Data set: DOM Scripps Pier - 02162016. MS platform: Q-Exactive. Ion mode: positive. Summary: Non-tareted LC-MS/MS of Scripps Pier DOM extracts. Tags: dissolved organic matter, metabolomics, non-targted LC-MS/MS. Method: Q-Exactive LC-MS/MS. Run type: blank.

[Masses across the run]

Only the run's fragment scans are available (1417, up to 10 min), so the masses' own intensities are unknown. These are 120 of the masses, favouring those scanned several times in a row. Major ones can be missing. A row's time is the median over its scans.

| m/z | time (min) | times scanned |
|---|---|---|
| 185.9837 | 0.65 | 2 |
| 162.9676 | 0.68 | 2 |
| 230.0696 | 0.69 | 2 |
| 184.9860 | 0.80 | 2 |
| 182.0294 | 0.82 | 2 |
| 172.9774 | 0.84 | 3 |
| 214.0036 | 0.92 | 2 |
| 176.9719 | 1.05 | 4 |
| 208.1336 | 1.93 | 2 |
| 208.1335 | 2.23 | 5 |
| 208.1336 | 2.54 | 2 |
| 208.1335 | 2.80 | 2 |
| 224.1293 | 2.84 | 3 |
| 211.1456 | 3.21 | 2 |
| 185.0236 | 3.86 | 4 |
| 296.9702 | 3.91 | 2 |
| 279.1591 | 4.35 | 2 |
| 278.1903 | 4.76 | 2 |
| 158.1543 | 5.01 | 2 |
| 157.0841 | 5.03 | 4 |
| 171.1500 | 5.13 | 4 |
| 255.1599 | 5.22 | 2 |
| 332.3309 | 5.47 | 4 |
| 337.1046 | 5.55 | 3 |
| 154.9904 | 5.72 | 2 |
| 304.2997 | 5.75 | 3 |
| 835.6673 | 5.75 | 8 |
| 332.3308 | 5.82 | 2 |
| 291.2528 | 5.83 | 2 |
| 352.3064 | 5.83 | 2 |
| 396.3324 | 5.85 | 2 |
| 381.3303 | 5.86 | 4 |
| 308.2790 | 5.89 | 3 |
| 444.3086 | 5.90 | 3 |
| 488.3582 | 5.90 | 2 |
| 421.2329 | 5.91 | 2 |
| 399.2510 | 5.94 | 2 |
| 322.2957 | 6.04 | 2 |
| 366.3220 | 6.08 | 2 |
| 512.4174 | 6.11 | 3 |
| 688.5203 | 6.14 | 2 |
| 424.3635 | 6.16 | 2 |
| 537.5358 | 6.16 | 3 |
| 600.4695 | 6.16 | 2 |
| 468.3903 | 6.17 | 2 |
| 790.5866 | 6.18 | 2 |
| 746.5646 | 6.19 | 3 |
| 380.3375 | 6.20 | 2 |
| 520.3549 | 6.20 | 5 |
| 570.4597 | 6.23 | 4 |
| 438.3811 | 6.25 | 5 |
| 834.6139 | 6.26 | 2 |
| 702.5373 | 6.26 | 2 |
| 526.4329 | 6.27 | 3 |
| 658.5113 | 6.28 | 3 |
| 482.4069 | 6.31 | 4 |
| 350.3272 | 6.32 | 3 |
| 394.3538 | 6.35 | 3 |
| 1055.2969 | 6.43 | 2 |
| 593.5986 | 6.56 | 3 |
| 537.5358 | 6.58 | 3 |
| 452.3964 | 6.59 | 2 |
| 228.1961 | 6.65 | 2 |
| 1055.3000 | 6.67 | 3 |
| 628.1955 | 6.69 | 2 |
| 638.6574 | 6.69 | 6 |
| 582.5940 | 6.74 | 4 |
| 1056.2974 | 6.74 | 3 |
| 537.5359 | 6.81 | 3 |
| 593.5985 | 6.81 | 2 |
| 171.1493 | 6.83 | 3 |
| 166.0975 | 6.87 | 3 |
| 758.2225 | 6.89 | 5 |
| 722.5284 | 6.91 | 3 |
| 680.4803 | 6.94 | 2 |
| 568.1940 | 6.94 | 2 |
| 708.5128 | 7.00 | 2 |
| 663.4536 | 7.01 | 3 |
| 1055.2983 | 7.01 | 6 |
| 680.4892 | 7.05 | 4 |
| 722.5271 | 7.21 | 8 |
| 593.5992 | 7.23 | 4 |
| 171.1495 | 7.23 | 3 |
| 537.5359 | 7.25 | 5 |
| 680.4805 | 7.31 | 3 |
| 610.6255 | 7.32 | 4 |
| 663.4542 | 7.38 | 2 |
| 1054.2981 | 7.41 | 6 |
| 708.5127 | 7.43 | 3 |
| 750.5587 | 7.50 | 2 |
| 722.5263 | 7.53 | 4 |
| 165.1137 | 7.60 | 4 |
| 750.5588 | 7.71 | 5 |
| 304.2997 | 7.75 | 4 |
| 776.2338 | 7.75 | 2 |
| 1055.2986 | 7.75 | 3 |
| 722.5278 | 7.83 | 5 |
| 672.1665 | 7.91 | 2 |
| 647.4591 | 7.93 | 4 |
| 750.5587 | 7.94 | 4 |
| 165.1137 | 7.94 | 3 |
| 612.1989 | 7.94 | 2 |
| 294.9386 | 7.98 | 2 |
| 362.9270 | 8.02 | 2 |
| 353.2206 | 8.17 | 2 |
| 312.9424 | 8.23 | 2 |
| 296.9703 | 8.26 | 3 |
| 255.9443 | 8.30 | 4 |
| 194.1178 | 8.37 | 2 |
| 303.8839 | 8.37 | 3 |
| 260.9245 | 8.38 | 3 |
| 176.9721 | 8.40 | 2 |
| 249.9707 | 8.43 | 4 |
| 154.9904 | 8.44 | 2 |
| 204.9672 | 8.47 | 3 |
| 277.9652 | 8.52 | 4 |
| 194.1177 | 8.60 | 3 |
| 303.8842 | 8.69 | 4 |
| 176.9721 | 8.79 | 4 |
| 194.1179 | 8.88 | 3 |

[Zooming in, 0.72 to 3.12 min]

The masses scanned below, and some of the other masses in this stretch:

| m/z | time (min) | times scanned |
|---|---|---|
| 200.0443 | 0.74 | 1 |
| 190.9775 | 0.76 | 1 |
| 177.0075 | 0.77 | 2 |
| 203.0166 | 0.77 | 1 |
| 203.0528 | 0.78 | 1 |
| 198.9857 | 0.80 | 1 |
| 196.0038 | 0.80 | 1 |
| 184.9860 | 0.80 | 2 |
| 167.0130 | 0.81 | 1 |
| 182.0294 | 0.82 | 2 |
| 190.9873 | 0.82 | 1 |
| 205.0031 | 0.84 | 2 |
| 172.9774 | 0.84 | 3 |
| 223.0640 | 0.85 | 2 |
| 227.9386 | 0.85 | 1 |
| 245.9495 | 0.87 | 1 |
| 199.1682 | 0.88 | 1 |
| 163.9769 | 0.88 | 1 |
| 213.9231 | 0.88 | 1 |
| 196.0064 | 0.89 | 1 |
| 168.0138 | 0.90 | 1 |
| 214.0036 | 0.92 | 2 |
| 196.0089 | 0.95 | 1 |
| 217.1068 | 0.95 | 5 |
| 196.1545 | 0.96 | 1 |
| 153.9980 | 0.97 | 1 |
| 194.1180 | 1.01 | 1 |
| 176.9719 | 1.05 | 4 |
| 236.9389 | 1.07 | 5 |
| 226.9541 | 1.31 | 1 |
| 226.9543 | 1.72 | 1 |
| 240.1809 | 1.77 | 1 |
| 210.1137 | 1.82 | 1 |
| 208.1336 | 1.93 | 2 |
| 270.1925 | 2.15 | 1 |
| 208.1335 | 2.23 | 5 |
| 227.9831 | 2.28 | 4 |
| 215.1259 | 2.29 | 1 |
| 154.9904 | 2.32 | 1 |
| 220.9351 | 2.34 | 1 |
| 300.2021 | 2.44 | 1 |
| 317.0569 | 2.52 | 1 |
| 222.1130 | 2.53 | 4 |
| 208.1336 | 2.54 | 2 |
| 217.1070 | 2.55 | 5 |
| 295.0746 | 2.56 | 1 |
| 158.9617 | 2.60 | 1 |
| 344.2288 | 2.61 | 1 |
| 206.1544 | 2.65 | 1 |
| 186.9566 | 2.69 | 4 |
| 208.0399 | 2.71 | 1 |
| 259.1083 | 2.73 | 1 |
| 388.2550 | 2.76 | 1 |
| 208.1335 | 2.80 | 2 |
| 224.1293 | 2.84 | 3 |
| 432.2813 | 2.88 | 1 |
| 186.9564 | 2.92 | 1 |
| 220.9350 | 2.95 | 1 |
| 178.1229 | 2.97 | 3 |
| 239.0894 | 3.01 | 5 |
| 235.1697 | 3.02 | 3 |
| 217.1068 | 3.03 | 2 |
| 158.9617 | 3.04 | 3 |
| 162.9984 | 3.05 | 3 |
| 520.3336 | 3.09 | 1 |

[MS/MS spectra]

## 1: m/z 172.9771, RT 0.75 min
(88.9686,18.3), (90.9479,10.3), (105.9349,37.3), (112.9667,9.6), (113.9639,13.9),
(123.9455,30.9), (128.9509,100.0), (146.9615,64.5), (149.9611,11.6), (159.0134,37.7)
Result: Reads as inorganic or metal-containing ion. (p = 0.80)

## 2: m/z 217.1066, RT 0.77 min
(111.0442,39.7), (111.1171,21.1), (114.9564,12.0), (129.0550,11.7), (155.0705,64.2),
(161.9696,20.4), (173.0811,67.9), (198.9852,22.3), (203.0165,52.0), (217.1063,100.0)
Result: Tentative composition C10H17O5+. (p = 0.56).
Possible structures (probability): Lactone G (AA-DEG), O=C1CCCCC(=O)OCCOCCO1 as [M+H]+: 0.20 | bis(2-hydroxyethyl) hexanedioate, O=C(CCCCC(=O)OCCO)OCCO as [M+H-H2O]+: 0.13 | other: 0.67
Annotated peaks: 111.0442 C6H7O2+ | 111.1171 C8H15+ | 129.0550 C6H9O3+ (loss of C4H8O2) | 155.0705 C8H11O3+ (loss of C2H6O2) | 173.0811 C8H13O4+ (loss of C2H4O) | 217.1063 C10H17O5+ (precursor)

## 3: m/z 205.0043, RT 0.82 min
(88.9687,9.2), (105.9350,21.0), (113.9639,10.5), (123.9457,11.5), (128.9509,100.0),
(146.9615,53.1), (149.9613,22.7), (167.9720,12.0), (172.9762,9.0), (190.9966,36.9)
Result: Reads as inorganic or metal-containing ion. (p = 0.80)

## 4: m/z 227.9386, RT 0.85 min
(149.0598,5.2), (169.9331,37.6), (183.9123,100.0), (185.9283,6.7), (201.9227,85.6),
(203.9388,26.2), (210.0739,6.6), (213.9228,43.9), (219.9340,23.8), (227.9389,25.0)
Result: Reads as iron adduct ion (FeC6H5N2O2Cl+). (p = 0.76)

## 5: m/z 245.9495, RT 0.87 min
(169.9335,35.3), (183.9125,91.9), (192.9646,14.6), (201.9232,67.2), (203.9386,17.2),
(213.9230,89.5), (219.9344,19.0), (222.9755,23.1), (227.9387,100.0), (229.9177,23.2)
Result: Reads as inorganic or metal-containing ion. (p = 0.80)

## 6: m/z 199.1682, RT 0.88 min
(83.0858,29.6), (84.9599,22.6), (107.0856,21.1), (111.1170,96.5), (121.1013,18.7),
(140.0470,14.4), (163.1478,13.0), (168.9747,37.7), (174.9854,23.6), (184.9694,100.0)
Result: Tentative composition C12H23O2+.

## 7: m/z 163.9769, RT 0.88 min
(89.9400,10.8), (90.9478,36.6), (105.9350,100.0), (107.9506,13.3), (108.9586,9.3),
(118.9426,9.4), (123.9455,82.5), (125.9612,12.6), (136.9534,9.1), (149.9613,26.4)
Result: Reads as inorganic or metal-containing ion. (p = 0.80)

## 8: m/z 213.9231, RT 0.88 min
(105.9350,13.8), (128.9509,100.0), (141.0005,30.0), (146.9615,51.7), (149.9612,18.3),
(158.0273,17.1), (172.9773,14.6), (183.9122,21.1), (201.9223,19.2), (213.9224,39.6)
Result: Reads as inorganic or metal-containing ion. (p = 0.80)

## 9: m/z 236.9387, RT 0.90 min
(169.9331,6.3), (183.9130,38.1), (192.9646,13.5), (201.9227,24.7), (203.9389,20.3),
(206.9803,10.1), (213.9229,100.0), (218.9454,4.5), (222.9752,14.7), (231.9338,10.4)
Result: Reads as inorganic or metal-containing ion. (p = 0.80)

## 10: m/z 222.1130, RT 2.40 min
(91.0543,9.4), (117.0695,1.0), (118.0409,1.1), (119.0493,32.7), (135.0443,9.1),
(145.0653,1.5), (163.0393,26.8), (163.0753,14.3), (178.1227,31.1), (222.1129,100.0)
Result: Ion C12H16NO3+, likely [M+H]+ of C12H15NO3; structure open. (p = 0.84).
Annotated peaks: 91.0543 C7H7+ | 119.0493 C8H7O+ | 135.0443 C8H7O2+ (loss of C4H9NO) | 145.0653 C10H9O+ (loss of C2H7NO2) | 163.0393 C9H7O3+ (loss of C3H9N) | 163.0753 C10H11O2+ (loss of C2H5NO) | 178.1227 C11H16NO+ (loss of CO2) | 222.1129 C12H16NO3+ (precursor)

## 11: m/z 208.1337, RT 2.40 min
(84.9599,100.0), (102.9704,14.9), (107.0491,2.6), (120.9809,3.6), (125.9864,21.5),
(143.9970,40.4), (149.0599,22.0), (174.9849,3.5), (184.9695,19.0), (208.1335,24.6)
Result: Tentative composition C12H18NO2+. Much of the strong signal is not assigned to this ion.

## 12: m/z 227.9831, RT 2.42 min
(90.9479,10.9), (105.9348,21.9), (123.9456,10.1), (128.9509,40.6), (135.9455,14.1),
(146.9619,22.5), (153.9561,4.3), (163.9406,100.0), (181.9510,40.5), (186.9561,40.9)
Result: Reads as inorganic or metal-containing ion. (p = 0.80)

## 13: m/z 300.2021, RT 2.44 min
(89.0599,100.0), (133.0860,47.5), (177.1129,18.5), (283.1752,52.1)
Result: Best structure, with high confidence: Hexaethylene glycol, OCCOCCOCCOCCOCCOCCO (C12H26O7, [M+NH4]+). (p = 0.94).
Possible structures for C12H26O7 [M+NH4]+ (probability): Hexaethylene glycol, OCCOCCOCCOCCOCCOCCO: 0.94 | other: 0.06
Annotated peaks: 89.0599 C4H9O2+ from *CCOCCO | 133.0860 C6H13O3+ from *CCOCCOCCO | 283.1752 C12H27O7+ (loss of NH3)

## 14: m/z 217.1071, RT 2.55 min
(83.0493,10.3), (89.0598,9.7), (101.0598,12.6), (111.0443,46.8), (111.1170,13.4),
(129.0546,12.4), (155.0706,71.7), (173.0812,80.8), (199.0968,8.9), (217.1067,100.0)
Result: Tentatively Lactone G (AA-DEG), O=C1CCCCC(=O)OCCOCCO1 (C10H16O5, [M+H]+). (p = 0.65).
Possible structures (probability): Lactone G (AA-DEG), O=C1CCCCC(=O)OCCOCCO1 as [M+H]+: 0.65 | bis(2-hydroxyethyl) hexanedioate, O=C(CCCCC(=O)OCCO)OCCO as [M+H-H2O]+: 0.07 | 6-[2-(2-hydroxyethoxy)ethoxy]-6-oxohexanoic acid, O=C(O)CCCCC(=O)OCCOCCO as [M+H-H2O]+: 0.06 | other: 0.22
Annotated peaks: 83.0493 C5H7O+ | 89.0598 C4H9O2+ | 101.0598 C5H9O2+ | 111.0443 C6H7O2+ | 111.1170 C8H15+ | 129.0546 C6H9O3+ (loss of C4H8O2) | 155.0706 C8H11O3+ (loss of C2H6O2) | 173.0812 C8H13O4+ (loss of C2H4O) | 199.0968 C10H15O4+ (loss of H2O) | 217.1067 C10H17O5+ (precursor)

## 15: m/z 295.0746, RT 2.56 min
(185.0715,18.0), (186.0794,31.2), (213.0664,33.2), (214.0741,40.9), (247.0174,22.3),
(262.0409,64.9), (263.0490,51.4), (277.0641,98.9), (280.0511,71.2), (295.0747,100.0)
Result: Precursor loses H2O to 277.0641, CH4O to 263.0490. Ranked ion formulas (unconfirmed): C13H15N2O4S+ 0.64; C15H16ClO4+ 0.08. Top candidate: [M+H]+ of C13H14N2O4S. Assuming C13H15N2O4S+: peaks explained: 277.0641 C13H13N2O3S+, 263.0490 C12H11N2O3S+, 247.0174 C11H7N2O3S+, 213.0664 C12H9N2O2+, 185.0715 C11H9N2O+.

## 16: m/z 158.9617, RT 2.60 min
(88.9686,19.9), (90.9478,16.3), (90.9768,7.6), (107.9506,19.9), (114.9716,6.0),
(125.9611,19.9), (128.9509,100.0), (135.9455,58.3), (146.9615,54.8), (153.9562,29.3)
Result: Reads as salt cluster ion. (p = 0.80)

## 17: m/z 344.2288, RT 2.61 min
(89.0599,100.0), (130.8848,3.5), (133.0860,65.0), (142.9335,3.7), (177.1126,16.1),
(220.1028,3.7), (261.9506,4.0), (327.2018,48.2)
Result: Best structure, with high confidence: heptaethylene glycol, OCCOCCOCCOCCOCCOCCOCCO (C14H30O8, [M+NH4]+). (p = 0.95).
Possible structures for C14H30O8 [M+NH4]+ (probability): heptaethylene glycol, OCCOCCOCCOCCOCCOCCOCCO: 0.95 | other: 0.05
Annotated peaks: 89.0599 C4H9O2+ from *CCOCCO | 133.0860 C6H13O3+ from *CCOCCOCCO | 177.1126 C8H17O4+ from *CCOCCOCCOCCO | 327.2018 C14H31O8+ (loss of NH3)

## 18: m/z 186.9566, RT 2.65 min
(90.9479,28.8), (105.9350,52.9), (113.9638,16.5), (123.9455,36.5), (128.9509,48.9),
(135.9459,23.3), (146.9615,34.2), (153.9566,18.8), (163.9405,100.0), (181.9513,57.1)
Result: Reads as inorganic or metal-containing ion. (p = 0.80)

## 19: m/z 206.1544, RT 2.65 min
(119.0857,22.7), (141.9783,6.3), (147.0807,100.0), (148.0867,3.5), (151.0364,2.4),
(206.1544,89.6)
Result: Composition C13H20NO+; not identified further. (p = 1.00).
Possible structures (probability): CC(=O)c1ccc(CC[N+](C)(C)C)cc1 as [M]+ (in silico): 0.13 | CCCNC1CCc2c(O)cccc2C1 as [M+H]+: 0.13 | other: 0.74
Annotated peaks: 119.0857 C9H11+ (loss of C4H9NO) | 147.0807 C10H11O+ (loss of C3H9N) | 206.1544 C13H20NO+ (precursor)

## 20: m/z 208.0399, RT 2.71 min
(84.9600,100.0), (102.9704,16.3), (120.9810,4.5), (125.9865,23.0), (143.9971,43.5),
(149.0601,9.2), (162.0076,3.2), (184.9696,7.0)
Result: Reads as calcium adduct ion (CaC7H10N3O2+). (p = 0.80)

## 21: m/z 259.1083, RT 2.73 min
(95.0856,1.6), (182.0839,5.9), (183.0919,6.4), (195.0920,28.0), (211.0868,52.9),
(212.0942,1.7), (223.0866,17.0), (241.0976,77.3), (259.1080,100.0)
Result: Ion C14H15N2O3+, likely [M+H]+ of C14H14N2O3; structure open. (p = 1.00). Likely class: Harmala alkaloids.
Annotated peaks: 183.0919 C12H11N2+ (loss of C2H4O3) | 195.0920 C13H11N2+ (loss of CH2O2 + H2O) | 211.0868 C13H11N2O+ (loss of CH4O2) | 223.0866 C14H11N2O+ (loss of 2 H2O) | 241.0976 C14H13N2O2+ (loss of H2O) | 259.1080 C14H15N2O3+ (precursor)

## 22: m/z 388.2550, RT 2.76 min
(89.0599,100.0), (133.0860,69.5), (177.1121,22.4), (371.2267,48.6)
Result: Best structure, with high confidence: Octaethylene glycol, OCCOCCOCCOCCOCCOCCOCCOCCO (C16H34O9, [M+NH4]+). (p = 0.92).
Possible structures for C16H34O9 [M+NH4]+ (probability): Octaethylene glycol, OCCOCCOCCOCCOCCOCCOCCOCCO: 0.92 | other: 0.08
Annotated peaks: 89.0599 C4H9O2+ from *CCOCCO | 133.0860 C6H13O3+ from *CCOCCOCCO | 177.1121 C8H17O4+ from *CCOCCOCCOCCO | 371.2267 C16H35O9+ (loss of NH3)

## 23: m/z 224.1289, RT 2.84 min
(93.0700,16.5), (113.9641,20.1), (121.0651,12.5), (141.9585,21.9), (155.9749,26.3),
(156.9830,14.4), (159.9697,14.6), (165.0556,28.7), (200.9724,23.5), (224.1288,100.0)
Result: Tentative composition C12H18NO3+.

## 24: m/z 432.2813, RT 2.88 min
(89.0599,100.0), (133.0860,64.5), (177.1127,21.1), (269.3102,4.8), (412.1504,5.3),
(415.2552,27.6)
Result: [M+NH4]+ of C18H38O10, probably Nonaethylene glycol, OCCOCCOCCOCCOCCOCCOCCOCCOCCO. (p = 0.87). Likely class: Organooxygen compounds.
Possible structures for C18H38O10 [M+NH4]+ (probability): Nonaethylene glycol, OCCOCCOCCOCCOCCOCCOCCOCCOCCO: 0.87 | other: 0.13
Annotated peaks: 89.0599 C4H9O2+ from *CCOCCO | 133.0860 C6H13O3+ from *CCOCCOCCO | 177.1127 C8H17O4+ from *CCOCCOCCOCCO | 415.2552 C18H39O10+ (loss of NH3)

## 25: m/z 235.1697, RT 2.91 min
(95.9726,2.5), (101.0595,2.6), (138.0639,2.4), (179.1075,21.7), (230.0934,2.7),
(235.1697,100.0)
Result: Ion C15H23O2+, likely [M+H]+ of C15H22O2; structure open. (p = 0.74).
Annotated peaks: 101.0595 C5H9O2+ | 179.1075 C11H15O2+ (loss of C4H8) | 235.1697 C15H23O2+ (precursor)

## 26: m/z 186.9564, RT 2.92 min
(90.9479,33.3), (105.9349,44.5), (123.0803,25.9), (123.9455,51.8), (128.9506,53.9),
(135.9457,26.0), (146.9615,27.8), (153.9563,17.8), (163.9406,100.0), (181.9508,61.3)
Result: Reads as inorganic or metal-containing ion. (p = 0.80)

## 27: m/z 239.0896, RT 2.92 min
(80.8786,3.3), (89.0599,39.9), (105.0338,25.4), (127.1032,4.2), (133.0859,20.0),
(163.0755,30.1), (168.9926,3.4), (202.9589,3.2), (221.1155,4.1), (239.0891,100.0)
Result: Tentatively Lactone G (AA-DEG), O=C1CCCCC(=O)OCCOCCO1 (C10H16O5, [M+Na]+). Another ion of the same compound would help confirm this. (p = 0.62).
Annotated peaks: 89.0599 C4H9O2+ | 105.0338 C7H5O+ | 133.0859 C6H13O3+ | 163.0755 C10H11O2+ | 239.0891 C10H16NaO5+ (precursor)

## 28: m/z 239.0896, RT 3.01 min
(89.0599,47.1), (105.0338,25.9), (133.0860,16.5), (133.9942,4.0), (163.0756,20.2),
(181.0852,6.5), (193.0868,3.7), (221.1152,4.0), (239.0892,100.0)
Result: Tentatively Lactone G (AA-DEG), O=C1CCCCC(=O)OCCOCCO1 (C10H16O5, [M+Na]+). Another ion of the same compound would help confirm this. (p = 0.63).
Annotated peaks: 89.0599 C4H9O2+ | 105.0338 C7H5O+ | 133.0860 C6H13O3+ | 163.0756 C10H11O2+ | 239.0892 C10H16NaO5+ (precursor)

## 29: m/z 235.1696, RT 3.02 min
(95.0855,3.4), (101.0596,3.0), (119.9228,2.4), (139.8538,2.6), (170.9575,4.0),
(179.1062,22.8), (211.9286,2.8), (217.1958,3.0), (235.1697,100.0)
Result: Composition C15H23O2+; not identified further. (p = 0.93).
Possible structures for C15H22O2 [M+H]+ (probability): 2,2,4,4,5,7-hexamethyl-3H-chromen-6-ol, Cc1cc2c(c(C)c1O)C(C)(C)CC(C)(C)O2: 0.13 | other: 0.87
Annotated peaks: 95.0855 C7H11+ | 101.0596 C5H9O2+ | 179.1062 C11H15O2+ (loss of C4H8) | 235.1697 C15H23O2+ (precursor)

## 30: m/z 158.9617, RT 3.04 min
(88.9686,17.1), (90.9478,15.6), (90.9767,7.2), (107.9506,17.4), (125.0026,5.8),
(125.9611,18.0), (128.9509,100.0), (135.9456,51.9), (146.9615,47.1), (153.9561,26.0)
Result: Reads as salt cluster ion. (p = 0.80)

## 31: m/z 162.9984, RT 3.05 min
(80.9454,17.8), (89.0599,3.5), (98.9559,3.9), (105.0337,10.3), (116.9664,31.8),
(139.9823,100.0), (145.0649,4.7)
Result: Reads as inorganic or metal-containing ion. (p = 0.80)

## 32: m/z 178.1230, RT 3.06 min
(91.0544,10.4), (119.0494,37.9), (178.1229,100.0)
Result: Composition C11H16NO+; not identified further. (p = 1.00).
Annotated peaks: 91.0544 C7H7+ (loss of C4H9NO) | 119.0494 C8H7O+ (loss of C3H9N) | 178.1229 C11H16NO+ (precursor)

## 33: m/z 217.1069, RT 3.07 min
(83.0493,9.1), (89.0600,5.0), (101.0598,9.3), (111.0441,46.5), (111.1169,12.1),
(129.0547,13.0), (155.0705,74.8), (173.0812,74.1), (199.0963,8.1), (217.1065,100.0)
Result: Tentatively Lactone G (AA-DEG), O=C1CCCCC(=O)OCCOCCO1 (C10H16O5, [M+H]+). (p = 0.65).
Possible structures (probability): Lactone G (AA-DEG), O=C1CCCCC(=O)OCCOCCO1 as [M+H]+: 0.65 | bis(2-hydroxyethyl) hexanedioate, O=C(CCCCC(=O)OCCO)OCCO as [M+H-H2O]+: 0.07 | 6-[2-(2-hydroxyethoxy)ethoxy]-6-oxohexanoic acid, O=C(O)CCCCC(=O)OCCOCCO as [M+H-H2O]+: 0.06 | other: 0.22
Annotated peaks: 83.0493 C5H7O+ | 89.0600 C4H9O2+ | 101.0598 C5H9O2+ | 111.0441 C6H7O2+ | 111.1169 C8H15+ | 129.0547 C6H9O3+ (loss of C4H8O2) | 155.0705 C8H11O3+ (loss of C2H6O2) | 173.0812 C8H13O4+ (loss of C2H4O) | 199.0963 C10H15O4+ (loss of H2O) | 217.1065 C10H17O5+ (precursor)

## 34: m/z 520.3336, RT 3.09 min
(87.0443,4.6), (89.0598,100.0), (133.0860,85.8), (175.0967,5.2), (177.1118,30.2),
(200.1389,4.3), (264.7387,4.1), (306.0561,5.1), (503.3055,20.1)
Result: Putatively undecaethylene glycol (C22H46O12, [M+NH4]+): OCCOCCOCCOCCOCCOCCOCCOCCOCCOCCOCCO Stereochemistry is not determined.
Annotated peaks: 87.0443 C4H7O2+ | 89.0598 C4H9O2+ from *CCOCCO | 133.0860 C6H13O3+ from *CCOCCOCCO | 175.0967 C8H15O4+ | 177.1118 C8H17O4+ from *CCOCCOCCOCCO | 503.3055 C22H47O12+ (loss of NH3)

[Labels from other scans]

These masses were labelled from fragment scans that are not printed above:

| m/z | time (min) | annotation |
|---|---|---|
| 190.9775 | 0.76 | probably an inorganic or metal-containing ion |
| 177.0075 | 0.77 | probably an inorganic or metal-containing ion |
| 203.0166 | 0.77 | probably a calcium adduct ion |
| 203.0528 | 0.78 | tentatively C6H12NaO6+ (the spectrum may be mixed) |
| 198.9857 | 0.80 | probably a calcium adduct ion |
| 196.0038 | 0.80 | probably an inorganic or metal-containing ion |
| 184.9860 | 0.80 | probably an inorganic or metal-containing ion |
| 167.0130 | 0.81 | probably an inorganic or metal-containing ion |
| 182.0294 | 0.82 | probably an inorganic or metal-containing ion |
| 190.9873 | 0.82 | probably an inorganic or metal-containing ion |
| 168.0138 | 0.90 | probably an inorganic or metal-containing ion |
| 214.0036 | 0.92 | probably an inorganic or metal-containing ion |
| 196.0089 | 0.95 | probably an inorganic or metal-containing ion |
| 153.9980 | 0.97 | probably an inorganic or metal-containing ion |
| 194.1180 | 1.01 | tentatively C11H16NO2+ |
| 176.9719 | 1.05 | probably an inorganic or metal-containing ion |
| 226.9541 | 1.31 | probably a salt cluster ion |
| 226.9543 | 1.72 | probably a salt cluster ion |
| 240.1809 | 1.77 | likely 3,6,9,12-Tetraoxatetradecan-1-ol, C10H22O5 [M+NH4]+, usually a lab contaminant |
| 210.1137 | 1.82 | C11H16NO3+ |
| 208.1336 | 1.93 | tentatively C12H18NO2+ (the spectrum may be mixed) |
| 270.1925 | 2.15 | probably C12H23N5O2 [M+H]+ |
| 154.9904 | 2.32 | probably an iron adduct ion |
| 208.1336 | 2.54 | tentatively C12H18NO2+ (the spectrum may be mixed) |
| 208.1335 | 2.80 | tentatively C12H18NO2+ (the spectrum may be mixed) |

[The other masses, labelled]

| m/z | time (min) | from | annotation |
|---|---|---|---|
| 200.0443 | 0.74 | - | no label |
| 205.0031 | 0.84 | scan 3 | probably an inorganic or metal-containing ion |
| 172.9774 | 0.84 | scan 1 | probably an inorganic or metal-containing ion |
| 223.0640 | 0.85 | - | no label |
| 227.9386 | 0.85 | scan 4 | probably an iron adduct ion |
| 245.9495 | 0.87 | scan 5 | probably an inorganic or metal-containing ion |
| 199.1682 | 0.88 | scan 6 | tentatively C12H23O2+ |
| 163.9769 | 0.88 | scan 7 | probably an inorganic or metal-containing ion |
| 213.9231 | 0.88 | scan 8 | probably an inorganic or metal-containing ion |
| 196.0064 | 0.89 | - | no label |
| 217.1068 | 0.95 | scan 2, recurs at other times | tentatively C10H17O5+ (perhaps background, or a peak's tail) |
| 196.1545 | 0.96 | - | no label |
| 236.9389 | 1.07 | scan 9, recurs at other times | probably an inorganic or metal-containing ion (perhaps background, or a peak's tail) |
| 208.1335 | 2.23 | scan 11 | tentatively C12H18NO2+ (the spectrum may be mixed) |
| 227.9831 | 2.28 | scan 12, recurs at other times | probably an inorganic or metal-containing ion (perhaps background, or a peak's tail) |
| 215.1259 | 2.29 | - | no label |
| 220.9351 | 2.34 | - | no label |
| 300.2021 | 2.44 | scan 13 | Hexaethylene glycol, C12H26O7 [M+NH4]+, usually a lab contaminant |
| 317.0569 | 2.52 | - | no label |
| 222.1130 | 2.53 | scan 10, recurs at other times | probably C12H15NO3 [M+H]+ (perhaps background, or a peak's tail) |
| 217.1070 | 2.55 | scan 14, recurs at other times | tentatively Lactone G (AA-DEG), C10H16O5 [M+H]+, usually a lab contaminant (perhaps background, or a peak's tail) |
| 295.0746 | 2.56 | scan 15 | no label |
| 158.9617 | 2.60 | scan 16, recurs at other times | probably a salt cluster ion (perhaps background, or a peak's tail) |
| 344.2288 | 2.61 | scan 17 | heptaethylene glycol, C14H30O8 [M+NH4]+, usually a lab contaminant |
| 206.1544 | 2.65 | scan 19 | C13H20NO+ |
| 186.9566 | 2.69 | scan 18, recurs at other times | probably an inorganic or metal-containing ion (perhaps background, or a peak's tail) |
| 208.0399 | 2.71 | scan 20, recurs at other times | probably a calcium adduct ion (perhaps background, or a peak's tail) |
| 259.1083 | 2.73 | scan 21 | probably C14H14N2O3 [M+H]+ |
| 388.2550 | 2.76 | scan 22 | Octaethylene glycol, C16H34O9 [M+NH4]+, usually a lab contaminant |
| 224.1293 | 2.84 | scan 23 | tentatively C12H18NO3+ |
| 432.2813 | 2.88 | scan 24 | likely Nonaethylene glycol, C18H38O10 [M+NH4]+, usually a lab contaminant |
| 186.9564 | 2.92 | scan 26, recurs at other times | probably an inorganic or metal-containing ion (perhaps background, or a peak's tail) |
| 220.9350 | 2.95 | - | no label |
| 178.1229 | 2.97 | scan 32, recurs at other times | C11H16NO+ (perhaps background, or a peak's tail) |
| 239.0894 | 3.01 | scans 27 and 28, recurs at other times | tentatively Lactone G (AA-DEG), C10H16O5 [M+Na]+, usually a lab contaminant (perhaps background, or a peak's tail) |
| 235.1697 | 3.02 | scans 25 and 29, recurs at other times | probably C15H22O2 [M+H]+ (perhaps background, or a peak's tail) |
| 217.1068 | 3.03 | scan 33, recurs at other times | tentatively Lactone G (AA-DEG), C10H16O5 [M+H]+, usually a lab contaminant (perhaps background, or a peak's tail) |
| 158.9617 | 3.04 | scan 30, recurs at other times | probably a salt cluster ion (perhaps background, or a peak's tail) |
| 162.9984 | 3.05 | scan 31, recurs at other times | probably an inorganic or metal-containing ion (perhaps background, or a peak's tail) |
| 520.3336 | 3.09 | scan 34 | putatively undecaethylene glycol, C22H46O12 [M+NH4]+, usually a lab contaminant |